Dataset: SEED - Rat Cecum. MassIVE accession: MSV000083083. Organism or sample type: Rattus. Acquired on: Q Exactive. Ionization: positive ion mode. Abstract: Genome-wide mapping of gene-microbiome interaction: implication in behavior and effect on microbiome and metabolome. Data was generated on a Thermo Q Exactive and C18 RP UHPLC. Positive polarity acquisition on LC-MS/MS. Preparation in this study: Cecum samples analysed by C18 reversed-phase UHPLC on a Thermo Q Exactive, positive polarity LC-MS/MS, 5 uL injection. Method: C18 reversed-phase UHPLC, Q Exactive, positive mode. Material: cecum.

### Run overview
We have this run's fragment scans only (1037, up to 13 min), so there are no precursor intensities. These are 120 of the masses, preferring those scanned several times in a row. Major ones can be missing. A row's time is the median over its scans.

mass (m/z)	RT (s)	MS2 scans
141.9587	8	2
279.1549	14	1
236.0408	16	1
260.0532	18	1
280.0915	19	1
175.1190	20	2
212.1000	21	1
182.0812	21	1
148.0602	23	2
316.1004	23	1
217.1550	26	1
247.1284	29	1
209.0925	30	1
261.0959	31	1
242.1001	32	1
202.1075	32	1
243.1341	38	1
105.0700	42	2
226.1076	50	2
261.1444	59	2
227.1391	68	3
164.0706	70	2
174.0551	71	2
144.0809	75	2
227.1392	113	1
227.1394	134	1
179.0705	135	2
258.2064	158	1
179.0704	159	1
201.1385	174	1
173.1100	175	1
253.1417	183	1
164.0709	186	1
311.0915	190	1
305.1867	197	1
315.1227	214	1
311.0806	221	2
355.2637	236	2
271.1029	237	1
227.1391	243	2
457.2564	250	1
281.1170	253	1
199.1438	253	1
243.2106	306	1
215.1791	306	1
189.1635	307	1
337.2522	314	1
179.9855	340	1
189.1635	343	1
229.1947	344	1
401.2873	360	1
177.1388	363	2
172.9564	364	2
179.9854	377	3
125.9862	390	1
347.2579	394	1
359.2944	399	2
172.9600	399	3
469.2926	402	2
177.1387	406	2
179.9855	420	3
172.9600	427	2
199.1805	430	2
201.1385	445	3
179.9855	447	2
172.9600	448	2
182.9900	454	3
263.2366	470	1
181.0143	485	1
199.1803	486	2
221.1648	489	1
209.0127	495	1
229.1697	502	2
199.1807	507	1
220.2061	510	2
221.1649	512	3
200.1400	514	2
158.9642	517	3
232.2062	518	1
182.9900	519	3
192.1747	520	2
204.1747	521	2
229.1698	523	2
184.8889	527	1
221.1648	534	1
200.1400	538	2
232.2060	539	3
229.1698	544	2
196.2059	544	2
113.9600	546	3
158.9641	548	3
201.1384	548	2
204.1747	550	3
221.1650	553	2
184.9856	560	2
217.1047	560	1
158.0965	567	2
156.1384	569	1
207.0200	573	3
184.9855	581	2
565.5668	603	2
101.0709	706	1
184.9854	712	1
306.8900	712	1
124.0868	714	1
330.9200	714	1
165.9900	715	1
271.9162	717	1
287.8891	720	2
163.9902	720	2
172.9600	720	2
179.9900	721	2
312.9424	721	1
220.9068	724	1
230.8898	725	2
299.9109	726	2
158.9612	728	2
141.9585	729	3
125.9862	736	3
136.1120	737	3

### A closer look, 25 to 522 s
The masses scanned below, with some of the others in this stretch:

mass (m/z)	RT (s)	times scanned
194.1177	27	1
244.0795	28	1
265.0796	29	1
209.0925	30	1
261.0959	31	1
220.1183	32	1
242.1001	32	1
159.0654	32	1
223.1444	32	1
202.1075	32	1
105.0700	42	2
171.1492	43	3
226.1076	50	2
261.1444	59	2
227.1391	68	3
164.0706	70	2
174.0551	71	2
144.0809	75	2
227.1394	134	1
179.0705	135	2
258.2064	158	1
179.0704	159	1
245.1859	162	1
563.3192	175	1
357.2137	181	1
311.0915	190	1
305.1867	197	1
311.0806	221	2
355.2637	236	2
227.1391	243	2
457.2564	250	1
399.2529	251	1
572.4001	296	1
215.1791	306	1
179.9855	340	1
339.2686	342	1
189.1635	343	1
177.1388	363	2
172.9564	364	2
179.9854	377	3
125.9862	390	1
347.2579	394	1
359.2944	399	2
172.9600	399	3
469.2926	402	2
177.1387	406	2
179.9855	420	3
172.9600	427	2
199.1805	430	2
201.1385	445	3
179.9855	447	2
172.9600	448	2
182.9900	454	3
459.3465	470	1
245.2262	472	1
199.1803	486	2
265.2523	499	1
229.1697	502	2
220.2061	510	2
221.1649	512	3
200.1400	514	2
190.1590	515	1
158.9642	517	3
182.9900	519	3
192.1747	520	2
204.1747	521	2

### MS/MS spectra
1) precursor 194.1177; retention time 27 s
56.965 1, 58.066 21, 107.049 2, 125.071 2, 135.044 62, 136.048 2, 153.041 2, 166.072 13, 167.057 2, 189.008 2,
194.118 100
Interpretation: Tentatively (4-carboxyphenyl)methyl-trimethylazanium, C[N+](C)(C)Cc1ccc(C(=O)O)cc1 (C11H16NO2, [M]+).
Possible structures for C11H16NO2 [M]+ (probability): (4-carboxyphenyl)methyl-trimethylazanium, C[N+](C)(C)Cc1ccc(C(=O)O)cc1: 0.56; (3-carboxyphenyl)methyl-trimethylazanium, C[N+](C)(C)Cc1cccc(C(=O)O)c1: 0.06; none of these: 0.38
Peaks: 194.118: C11H16NO2+ (precursor); 135.044: C8H7O2+ loss of C3H9N; 107.049: C7H7O+ loss of C4H9NO; 58.066: C3H8N+

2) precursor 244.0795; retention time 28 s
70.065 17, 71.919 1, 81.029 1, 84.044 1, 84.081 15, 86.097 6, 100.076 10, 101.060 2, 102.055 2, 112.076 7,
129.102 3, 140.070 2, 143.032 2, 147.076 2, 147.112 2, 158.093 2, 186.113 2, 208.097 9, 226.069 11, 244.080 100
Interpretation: Tentative composition C8H15NNaO6+. This ion alone may not settle the call.
Peaks: 244.080: C8H15NNaO6+ (precursor); 226.069: C8H13NNaO5+ loss of H2O; 143.032: C4H8NaO4+; 140.070: C7H10NO2+; 112.076: C6H10NO+; 102.055: C4H8NO2+; 101.060: C5H9O2+; 100.076: C5H10NO+; 86.097: C5H12N+; 84.081: C5H10N+; 84.044: C4H6NO+; 70.065: C4H8N+

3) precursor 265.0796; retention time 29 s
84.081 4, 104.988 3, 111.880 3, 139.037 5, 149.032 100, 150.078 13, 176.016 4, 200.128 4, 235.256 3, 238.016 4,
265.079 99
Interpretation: [M+Na]+ of C10H14N2O5, probably Thymidine, Cc1cn(C2CC(O)C(CO)O2)c(=O)[nH]c1=O. Class: Pyrimidine nucleosides.
Possible structures for C10H14N2O5 [M+Na]+ (probability): Thymidine, Cc1cn(C2CC(O)C(CO)O2)c(=O)[nH]c1=O: 0.80; none of these: 0.20
Peaks: 265.079: C10H14N2NaO5+ (precursor); 149.032: C5H6N2NaO2+; 139.037: C5H8NaO3+

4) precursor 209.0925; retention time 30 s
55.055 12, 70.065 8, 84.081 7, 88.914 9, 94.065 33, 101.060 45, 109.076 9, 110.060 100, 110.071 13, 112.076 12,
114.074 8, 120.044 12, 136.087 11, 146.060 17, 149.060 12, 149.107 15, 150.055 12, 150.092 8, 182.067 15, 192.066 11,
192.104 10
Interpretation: [M+H]+ of C10H12N2O3, probably Kynurenine, Nc1ccccc1C(=O)CC(N)C(=O)O. Class: Organooxygen compounds.
Possible structures for C10H12N2O3 [M+H]+ (probability): Kynurenine, Nc1ccccc1C(=O)CC(N)C(=O)O: 0.89; none of these: 0.11
Peaks: 192.066: C10H10NO3+ loss of NH3; 150.092: C9H12NO+ loss of CHNO2; 150.055: C8H8NO2+ loss of C2H5NO; 149.060: C9H9O2+ loss of CH4N2O; 146.060: C9H8NO+ loss of CH5NO2; 120.044: C7H6NO+ (piece *C(=O)c1ccccc1N); 112.076: C6H10NO+ loss of C4H3NO2; 110.060: C6H8NO+ loss of C4H5NO2; 109.076: C6H9N2+; 101.060: C5H9O2+; 94.065: C6H8N+ (piece *c1ccccc1N); 84.081: C5H10N+; 70.065: C4H8N+; 55.055: C4H7+

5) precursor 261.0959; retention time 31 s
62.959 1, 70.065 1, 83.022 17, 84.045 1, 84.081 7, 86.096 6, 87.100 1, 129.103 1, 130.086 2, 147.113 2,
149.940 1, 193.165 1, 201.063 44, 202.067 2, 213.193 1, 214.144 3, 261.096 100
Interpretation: Fragments with one fitting formula: 86.096 C5H12N+, 84.081 C5H10N+. Candidate ion formulas, none certain: C10H14N4NaO3+, score 0.09.

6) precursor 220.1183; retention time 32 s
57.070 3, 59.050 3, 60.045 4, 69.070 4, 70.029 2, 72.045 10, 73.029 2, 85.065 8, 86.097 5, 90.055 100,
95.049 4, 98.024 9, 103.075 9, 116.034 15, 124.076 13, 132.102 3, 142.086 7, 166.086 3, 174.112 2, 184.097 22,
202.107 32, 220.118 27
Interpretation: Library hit: pantothenic acid; C9H17NO5; [M+H]+; CC(C)(CO)C(O)C(=O)NCCC(=O)O. Belongs to Organic oxygen compounds / Organooxygen compounds.
Peaks: 220.118: C9H18NO5+ (precursor); 202.107: C9H16NO4+ loss of H2O; 184.097: C9H14NO3+ loss of 2 H2O; 174.112: C8H16NO3+ loss of CH2O2; 166.086: C9H12NO2+ loss of 3 H2O; 142.086: C7H12NO2+ loss of C2H6O3; 124.076: C7H10NO+; 116.034: C4H6NO3+ (piece *C(=O)NCCC(=O)O); 103.075: C5H11O2+ (piece *C(O)C(C)(C)CO); 98.024: C4H4NO2+; 95.049: C6H7O+; 90.055: C3H8NO2+; 86.097: C5H12N+; 85.065: C5H9O+; 73.029: C3H5O2+; 72.045: C3H6NO+; 70.029: C3H4NO+; 69.070: C5H9+; 59.050: C3H7O+; 57.070: C4H9+

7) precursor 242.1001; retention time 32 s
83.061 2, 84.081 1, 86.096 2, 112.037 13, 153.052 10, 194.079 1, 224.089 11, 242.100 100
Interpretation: Comes out with scan 6, and together they fit one molecule, C9H17NO5, as [M+H]+ there and [M+Na]+ here. [M+Na]+ of C9H17NO5, probably pantothenic acid, CC(C)(CO)C(O)C(=O)NCCC(=O)O.
Possible structures for C9H17NO5 [M+Na]+ (probability): pantothenic acid, CC(C)(CO)C(O)C(=O)NCCC(=O)O: 0.84; none of these: 0.16
Peaks: 242.100: C9H17NNaO5+ (precursor); 224.089: C9H15NNaO4+ loss of H2O; 194.079: C8H13NNaO3+ loss of CH4O2; 153.052: C6H10NaO3+ loss of C3H7NO2; 112.037: C3H7NNaO2+; 86.096: C5H12N+; 84.081: C5H10N+

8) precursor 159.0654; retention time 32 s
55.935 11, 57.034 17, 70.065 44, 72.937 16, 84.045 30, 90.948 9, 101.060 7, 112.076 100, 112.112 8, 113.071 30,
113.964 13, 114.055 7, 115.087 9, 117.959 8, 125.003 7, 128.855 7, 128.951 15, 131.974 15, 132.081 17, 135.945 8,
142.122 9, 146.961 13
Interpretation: Fragments with one fitting formula: 114.055 C5H8NO2+, 113.071 C5H9N2O+, 101.060 C5H9O2+, 84.045 C4H6NO+, 57.034 C3H5O+.

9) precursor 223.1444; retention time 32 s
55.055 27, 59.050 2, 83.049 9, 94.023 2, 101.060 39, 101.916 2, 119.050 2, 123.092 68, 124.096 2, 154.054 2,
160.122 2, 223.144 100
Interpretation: Tentative composition C12H19N2O2+.
Peaks: 223.144: C12H19N2O2+ (precursor); 123.092: C7H11N2+; 101.060: C5H9O2+; 83.049: C5H7O+; 55.055: C4H7+

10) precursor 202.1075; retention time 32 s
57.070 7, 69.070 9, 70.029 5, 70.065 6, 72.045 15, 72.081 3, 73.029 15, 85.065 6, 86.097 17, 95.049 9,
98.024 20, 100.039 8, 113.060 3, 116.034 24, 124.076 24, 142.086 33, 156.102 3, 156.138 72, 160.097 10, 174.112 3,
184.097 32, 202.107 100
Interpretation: Elutes with scan 6, and together they fit one molecule, C9H17NO5, as [M+H]+ there and [M+H-H2O]+ here. [M+H-H2O]+ of C9H17NO5, probably pantothenic acid, CC(C)(CO)C(O)C(=O)NCCC(=O)O. Class: Organooxygen compounds.
Possible structures for C9H17NO5 [M+H-H2O]+ (probability): pantothenic acid, CC(C)(CO)C(O)C(=O)NCCC(=O)O: 0.84; none of these: 0.16
Peaks: 202.107: C9H16NO4+ (precursor); 184.097: C9H14NO3+ loss of H2O; 174.112: C8H16NO3+ loss of CO; 160.097: C7H14NO3+ loss of C2H2O; 156.102: C8H14NO2+ loss of CH2O2; 142.086: C7H12NO2+ loss of C2H4O2; 124.076: C7H10NO+ loss of C2H6O3; 116.034: C4H6NO3+ (piece *C(=O)NCCC(=O)O); 113.060: C6H9O2+ loss of C3H7NO2; 100.039: C4H6NO2+; 98.024: C4H4NO2+; 95.049: C6H7O+; 86.097: C5H12N+; 85.065: C5H9O+; 73.029: C3H5O2+; 72.081: C4H10N+; 72.045: C3H6NO+; 70.065: C4H8N+; 70.029: C3H4NO+; 69.070: C5H9+; 57.070: C4H9+

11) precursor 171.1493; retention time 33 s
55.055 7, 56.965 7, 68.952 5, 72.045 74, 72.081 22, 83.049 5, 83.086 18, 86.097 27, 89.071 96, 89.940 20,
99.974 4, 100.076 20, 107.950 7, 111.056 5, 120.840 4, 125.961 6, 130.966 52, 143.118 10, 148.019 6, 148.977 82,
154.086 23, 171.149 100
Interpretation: Tentatively 3-Cyclohexyl-1,1-dimethylurea, CN(C)C(=O)NC1CCCCC1 (C9H18N2O, [M+H]+).
Possible structures for C9H18N2O [M+H]+ (probability): 3-Cyclohexyl-1,1-dimethylurea, CN(C)C(=O)NC1CCCCC1: 0.57; none of these: 0.43
Peaks: 171.149: C9H19N2O+ (precursor); 143.118: C7H15N2O+ loss of C2H4; 100.076: C5H10NO+ loss of C4H9N; 89.071: C3H9N2O+ loss of C6H10; 86.097: C5H12N+ loss of C4H7NO; 83.086: C6H11+ loss of C3H8N2O; 83.049: C5H7O+ loss of C4H12N2; 72.081: C4H10N+ loss of C5H9NO; 72.045: C3H6NO+ loss of C6H13N; 55.055: C4H7+

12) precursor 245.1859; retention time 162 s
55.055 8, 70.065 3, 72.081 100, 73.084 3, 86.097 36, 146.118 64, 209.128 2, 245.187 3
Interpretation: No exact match. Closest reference: Valylproline, CC(C)C(N)C(=O)N1CCCC1C(=O)O ([M+H]+ 215.1390), shifted by +30.0470 (+C2H6). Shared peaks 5, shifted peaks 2. Ion C12H25N2O3+, neutral C12H24N2O3. The link is tentative.
Peaks: 245.187: C12H25N2O3+ (precursor); 146.118: C7H16NO2+ loss of C5H9NO; 86.097: C5H12N+; 72.081: C4H10N+; 70.065: C4H8N+; 55.055: C4H7+

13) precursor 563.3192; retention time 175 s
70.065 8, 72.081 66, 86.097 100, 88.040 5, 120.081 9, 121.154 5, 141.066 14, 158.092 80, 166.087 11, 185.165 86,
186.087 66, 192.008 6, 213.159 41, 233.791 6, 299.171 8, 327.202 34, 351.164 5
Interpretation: Ion C27H43N6O7+, likely [M+H]+ of C27H42N6O7; structure open.
Peaks: 327.202: C15H27N4O4+; 299.171: C13H23N4O4+; 213.159: C11H21N2O2+; 186.087: C7H12N3O3+; 185.165: C10H21N2O+; 166.087: C9H12NO2+; 158.092: C6H12N3O2+; 141.066: C6H9N2O2+; 120.081: C8H10N+; 88.040: C3H6NO2+; 86.097: C5H12N+; 72.081: C4H10N+; 70.065: C4H8N+

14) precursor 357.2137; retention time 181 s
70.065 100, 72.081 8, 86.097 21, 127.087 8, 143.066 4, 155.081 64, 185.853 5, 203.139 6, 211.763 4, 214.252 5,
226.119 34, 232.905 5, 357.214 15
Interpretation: Ion C16H29N4O5+, likely [M+H]+ of C16H28N4O5; structure open. Class: Polypeptides.
Possible structures for C16H28N4O5 [M+H]+ (probability): CC(C)CC(NC(=O)C(C)NC(=O)CNC(=O)C1CCCN1)C(=O)O (in silico): 0.12; CCC(C)C(NC(=O)C(C)NC(=O)CNC(=O)C1CCCN1)C(=O)O (in silico): 0.06; none of these: 0.82
Peaks: 357.214: C16H29N4O5+ (precursor); 226.119: C10H16N3O3+; 203.139: C9H19N2O3+; 155.081: C7H11N2O2+; 127.087: C6H11N2O+; 86.097: C5H12N+; 72.081: C4H10N+; 70.065: C4H8N+

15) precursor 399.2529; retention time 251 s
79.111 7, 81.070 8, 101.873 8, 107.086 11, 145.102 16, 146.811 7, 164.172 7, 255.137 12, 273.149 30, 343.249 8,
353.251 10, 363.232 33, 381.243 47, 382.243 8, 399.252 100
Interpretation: Ion formula C25H35O4+; adduct and structure open.
Peaks: 399.252: C25H35O4+ (precursor); 381.243: C25H33O3+ loss of H2O; 363.232: C25H31O2+ loss of 2 H2O; 273.149: C17H21O3+; 255.137: C17H19O2+; 145.102: C11H13+; 107.086: C8H11+; 81.070: C6H9+

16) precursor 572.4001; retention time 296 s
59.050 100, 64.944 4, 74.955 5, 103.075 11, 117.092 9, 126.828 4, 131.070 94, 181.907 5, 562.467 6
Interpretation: Ion C27H58NO11+, likely [M+NH4]+ of C27H54O11; structure open.
Possible structures for C27H54O11 [M+NH4]+ (probability): CC(O)COC(C)COC(C)COC(C)COC(C)COC(C)COC(C)COC(C)COC(C)C(=O)O (in silico): 0.10; CC(O)COC(C)COC(C)COC(C)C(=O)OC(C)COC(C)COC(C)COC(C)COC(C)CO: 0.08; CC(O)COC(C)COC(C)COC(C)COC(C)COC(C)COC(C)COC(C)COCCC(=O)O: 0.07; none of these: 0.75
Peaks: 131.070: C6H11O3+; 117.092: C6H13O2+; 103.075: C5H11O2+; 59.050: C3H7O+

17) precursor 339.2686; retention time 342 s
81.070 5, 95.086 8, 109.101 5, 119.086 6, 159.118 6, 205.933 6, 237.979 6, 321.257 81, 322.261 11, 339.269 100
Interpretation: Tentative composition C24H35O+.
Peaks: 339.269: C24H35O+ (precursor); 321.257: C24H33+ loss of H2O; 159.118: C12H15+; 119.086: C9H11+; 109.101: C8H13+; 95.086: C7H11+; 81.070: C6H9+

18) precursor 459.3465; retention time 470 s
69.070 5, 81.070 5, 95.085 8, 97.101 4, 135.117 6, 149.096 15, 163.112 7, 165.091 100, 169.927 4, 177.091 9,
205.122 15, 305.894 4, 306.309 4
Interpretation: Ion formula C29H47O4+; adduct and structure open. Class: Prenol lipids.
Peaks: 205.122: C13H17O2+; 177.091: C11H13O2+; 165.091: C10H13O2+; 163.112: C11H15O+; 149.096: C10H13O+; 135.117: C10H15+; 97.101: C7H13+; 95.085: C7H11+; 81.070: C6H9+; 69.070: C5H9+

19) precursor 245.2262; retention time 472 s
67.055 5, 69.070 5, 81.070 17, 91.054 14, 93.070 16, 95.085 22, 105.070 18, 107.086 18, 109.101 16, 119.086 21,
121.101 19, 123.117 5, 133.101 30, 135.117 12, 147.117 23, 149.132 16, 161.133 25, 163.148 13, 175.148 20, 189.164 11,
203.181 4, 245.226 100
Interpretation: Ion formula C18H29+; adduct and structure open.
Peaks: 245.226: C18H29+ (precursor); 189.164: C14H21+ loss of C4H8; 175.148: C13H19+ loss of C5H10; 163.148: C12H19+ loss of C6H10; 161.133: C12H17+ loss of C6H12; 149.132: C11H17+ loss of C7H12; 147.117: C11H15+ loss of C7H14; 135.117: C10H15+; 133.101: C10H13+; 123.117: C9H15+; 121.101: C9H13+; 119.086: C9H11+; 109.101: C8H13+; 107.086: C8H11+; 105.070: C8H9+; 95.085: C7H11+; 93.070: C7H9+; 91.054: C7H7+; 81.070: C6H9+; 69.070: C5H9+; 67.055: C5H7+

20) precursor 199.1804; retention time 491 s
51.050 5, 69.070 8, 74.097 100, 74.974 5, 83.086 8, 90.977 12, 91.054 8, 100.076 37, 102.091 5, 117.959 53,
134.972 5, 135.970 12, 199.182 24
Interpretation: Ion C11H23N2O+, likely [M+H]+ of C11H22N2O; structure open. Class: Organic carbonic acids and derivatives.
Possible structures for C11H22N2O [M+H]+ (probability): 3-cyclohexyl-1,1-diethylurea, CCN(CC)C(=O)NC1CCCCC1: 0.38; none of these: 0.62
Peaks: 199.182: C11H23N2O+ (precursor); 102.091: C5H12NO+ loss of C6H11N; 100.076: C5H10NO+ loss of C6H13N; 91.054: C7H7+; 83.086: C6H11+; 74.097: C4H12N+; 69.070: C5H9+

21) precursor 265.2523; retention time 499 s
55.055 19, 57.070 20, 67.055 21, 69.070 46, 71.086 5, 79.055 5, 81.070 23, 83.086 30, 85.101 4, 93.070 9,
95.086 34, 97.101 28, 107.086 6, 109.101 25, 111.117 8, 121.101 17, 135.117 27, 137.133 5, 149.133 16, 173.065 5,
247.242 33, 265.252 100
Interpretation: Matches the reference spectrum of FA 18:1: C18H34O2, ion [M+H-H2O]+. Compound class: fatty acid.
Peaks: 265.252: C18H33O+ (precursor); 247.242: C18H31+ loss of H2O; 149.133: C11H17+; 137.133: C10H17+; 135.117: C10H15+; 121.101: C9H13+; 111.117: C8H15+; 109.101: C8H13+; 107.086: C8H11+; 97.101: C7H13+; 95.086: C7H11+; 93.070: C7H9+; 85.101: C6H13+; 83.086: C6H11+; 81.070: C6H9+; 79.055: C6H7+; 71.086: C5H11+; 69.070: C5H9+; 67.055: C5H7+; 57.070: C4H9+; 55.055: C4H7+

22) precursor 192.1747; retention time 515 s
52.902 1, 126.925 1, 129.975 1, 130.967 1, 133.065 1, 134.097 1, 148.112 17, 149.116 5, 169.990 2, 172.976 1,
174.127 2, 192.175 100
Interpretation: Ion formula C13H22N+; adduct and structure open.
Peaks: 192.175: C13H22N+ (precursor); 148.112: C10H14N+ loss of C3H8; 134.097: C9H12N+ loss of C4H10

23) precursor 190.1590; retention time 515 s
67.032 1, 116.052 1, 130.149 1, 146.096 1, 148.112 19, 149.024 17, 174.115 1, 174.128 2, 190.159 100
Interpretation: Ion formula C13H20N+; adduct and structure open.
Possible structures for C13H19N [M+H]+ (probability): 3,3-dimethyl-6-propan-2-yl-1,2-dihydroindole, CC(C)c1ccc2c(c1)NCC2(C)C: 0.04; 2-methyl-8-propan-2-yl-1,2,3,4-tetrahydroquinoline, CC1CCc2cccc(C(C)C)c2N1: 0.04; 3,3-dimethyl-7-propan-2-yl-1,2-dihydroindole, CC(C)c1cccc2c1NCC2(C)C: 0.04; none of these: 0.88
Peaks: 190.159: C13H20N+ (precursor); 174.128: C12H16N+ loss of CH4; 148.112: C10H14N+ loss of C3H6; 146.096: C10H12N+ loss of C3H8

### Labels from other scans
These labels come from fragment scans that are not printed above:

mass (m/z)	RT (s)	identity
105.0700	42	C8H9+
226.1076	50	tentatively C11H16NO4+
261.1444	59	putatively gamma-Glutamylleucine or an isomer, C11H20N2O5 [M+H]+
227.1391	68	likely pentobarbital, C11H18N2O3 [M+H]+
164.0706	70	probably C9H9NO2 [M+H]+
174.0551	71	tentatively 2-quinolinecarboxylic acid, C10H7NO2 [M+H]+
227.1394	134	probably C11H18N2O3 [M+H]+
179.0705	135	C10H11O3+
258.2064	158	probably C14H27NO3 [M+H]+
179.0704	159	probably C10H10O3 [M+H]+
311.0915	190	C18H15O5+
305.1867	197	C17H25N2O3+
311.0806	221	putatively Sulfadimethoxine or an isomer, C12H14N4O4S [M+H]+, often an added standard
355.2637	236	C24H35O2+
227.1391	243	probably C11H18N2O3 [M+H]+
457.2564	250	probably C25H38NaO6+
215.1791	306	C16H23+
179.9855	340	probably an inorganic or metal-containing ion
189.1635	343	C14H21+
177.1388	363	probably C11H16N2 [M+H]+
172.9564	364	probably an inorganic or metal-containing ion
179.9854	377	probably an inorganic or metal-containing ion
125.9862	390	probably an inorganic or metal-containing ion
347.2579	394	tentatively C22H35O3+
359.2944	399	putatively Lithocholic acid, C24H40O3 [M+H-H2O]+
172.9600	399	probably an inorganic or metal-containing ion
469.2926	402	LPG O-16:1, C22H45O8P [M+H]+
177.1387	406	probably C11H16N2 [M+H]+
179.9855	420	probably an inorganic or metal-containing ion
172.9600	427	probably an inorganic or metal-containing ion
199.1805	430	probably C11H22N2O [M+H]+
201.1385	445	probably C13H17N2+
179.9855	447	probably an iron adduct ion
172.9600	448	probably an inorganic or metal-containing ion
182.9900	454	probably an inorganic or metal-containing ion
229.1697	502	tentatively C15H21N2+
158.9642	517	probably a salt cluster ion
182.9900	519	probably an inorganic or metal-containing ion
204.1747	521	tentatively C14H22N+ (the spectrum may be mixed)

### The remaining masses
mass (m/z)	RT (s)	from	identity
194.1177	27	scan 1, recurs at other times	tentatively (4-carboxyphenyl)methyl-trimethylazanium, C11H16NO2 [M]+, usually a lab contaminant (perhaps background, or a peak's tail)
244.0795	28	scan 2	tentatively C8H15NNaO6+
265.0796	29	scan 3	likely Thymidine, C10H14N2O5 [M+Na]+
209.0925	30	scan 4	likely Kynurenine, C10H12N2O3 [M+H]+
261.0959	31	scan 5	no label
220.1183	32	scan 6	putatively pantothenic acid, C9H17NO5 [M+H]+
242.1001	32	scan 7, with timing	probably [M+Na]+ of the molecule that gives 220.1183 (putatively pantothenic acid)
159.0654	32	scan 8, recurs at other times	no label (perhaps background, or a peak's tail)
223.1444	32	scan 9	tentatively C12H19N2O2+
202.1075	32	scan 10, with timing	probably [M+H-H2O]+ of the molecule that gives 220.1183 (putatively pantothenic acid)
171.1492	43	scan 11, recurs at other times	tentatively 3-Cyclohexyl-1,1-dimethylurea, C9H18N2O [M+H]+ (perhaps background, or a peak's tail)
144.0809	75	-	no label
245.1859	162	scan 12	probably C12H24N2O3 [M+H]+
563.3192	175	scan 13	probably C27H42N6O7 [M+H]+
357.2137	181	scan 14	probably C16H28N4O5 [M+H]+
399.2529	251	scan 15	C25H35O4+
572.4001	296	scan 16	probably C27H54O11 [M+NH4]+
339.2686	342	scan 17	tentatively C24H35O+
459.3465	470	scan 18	C29H47O4+
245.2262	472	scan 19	C18H29+
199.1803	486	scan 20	probably C11H22N2O [M+H]+
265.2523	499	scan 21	putatively FA 18:1, C18H34O2 [M+H-H2O]+
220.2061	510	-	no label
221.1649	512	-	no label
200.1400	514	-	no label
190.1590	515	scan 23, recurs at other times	C13H20N+ (perhaps background, or a peak's tail)
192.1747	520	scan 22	C13H22N+

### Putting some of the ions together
- At 32 s, 3 masses probably come from one molecule, putatively pantothenic acid (C9H17NO5): 220.1183 [M+H]+, 242.1001 [M+Na]+ and 202.1075 [M+H-H2O]+.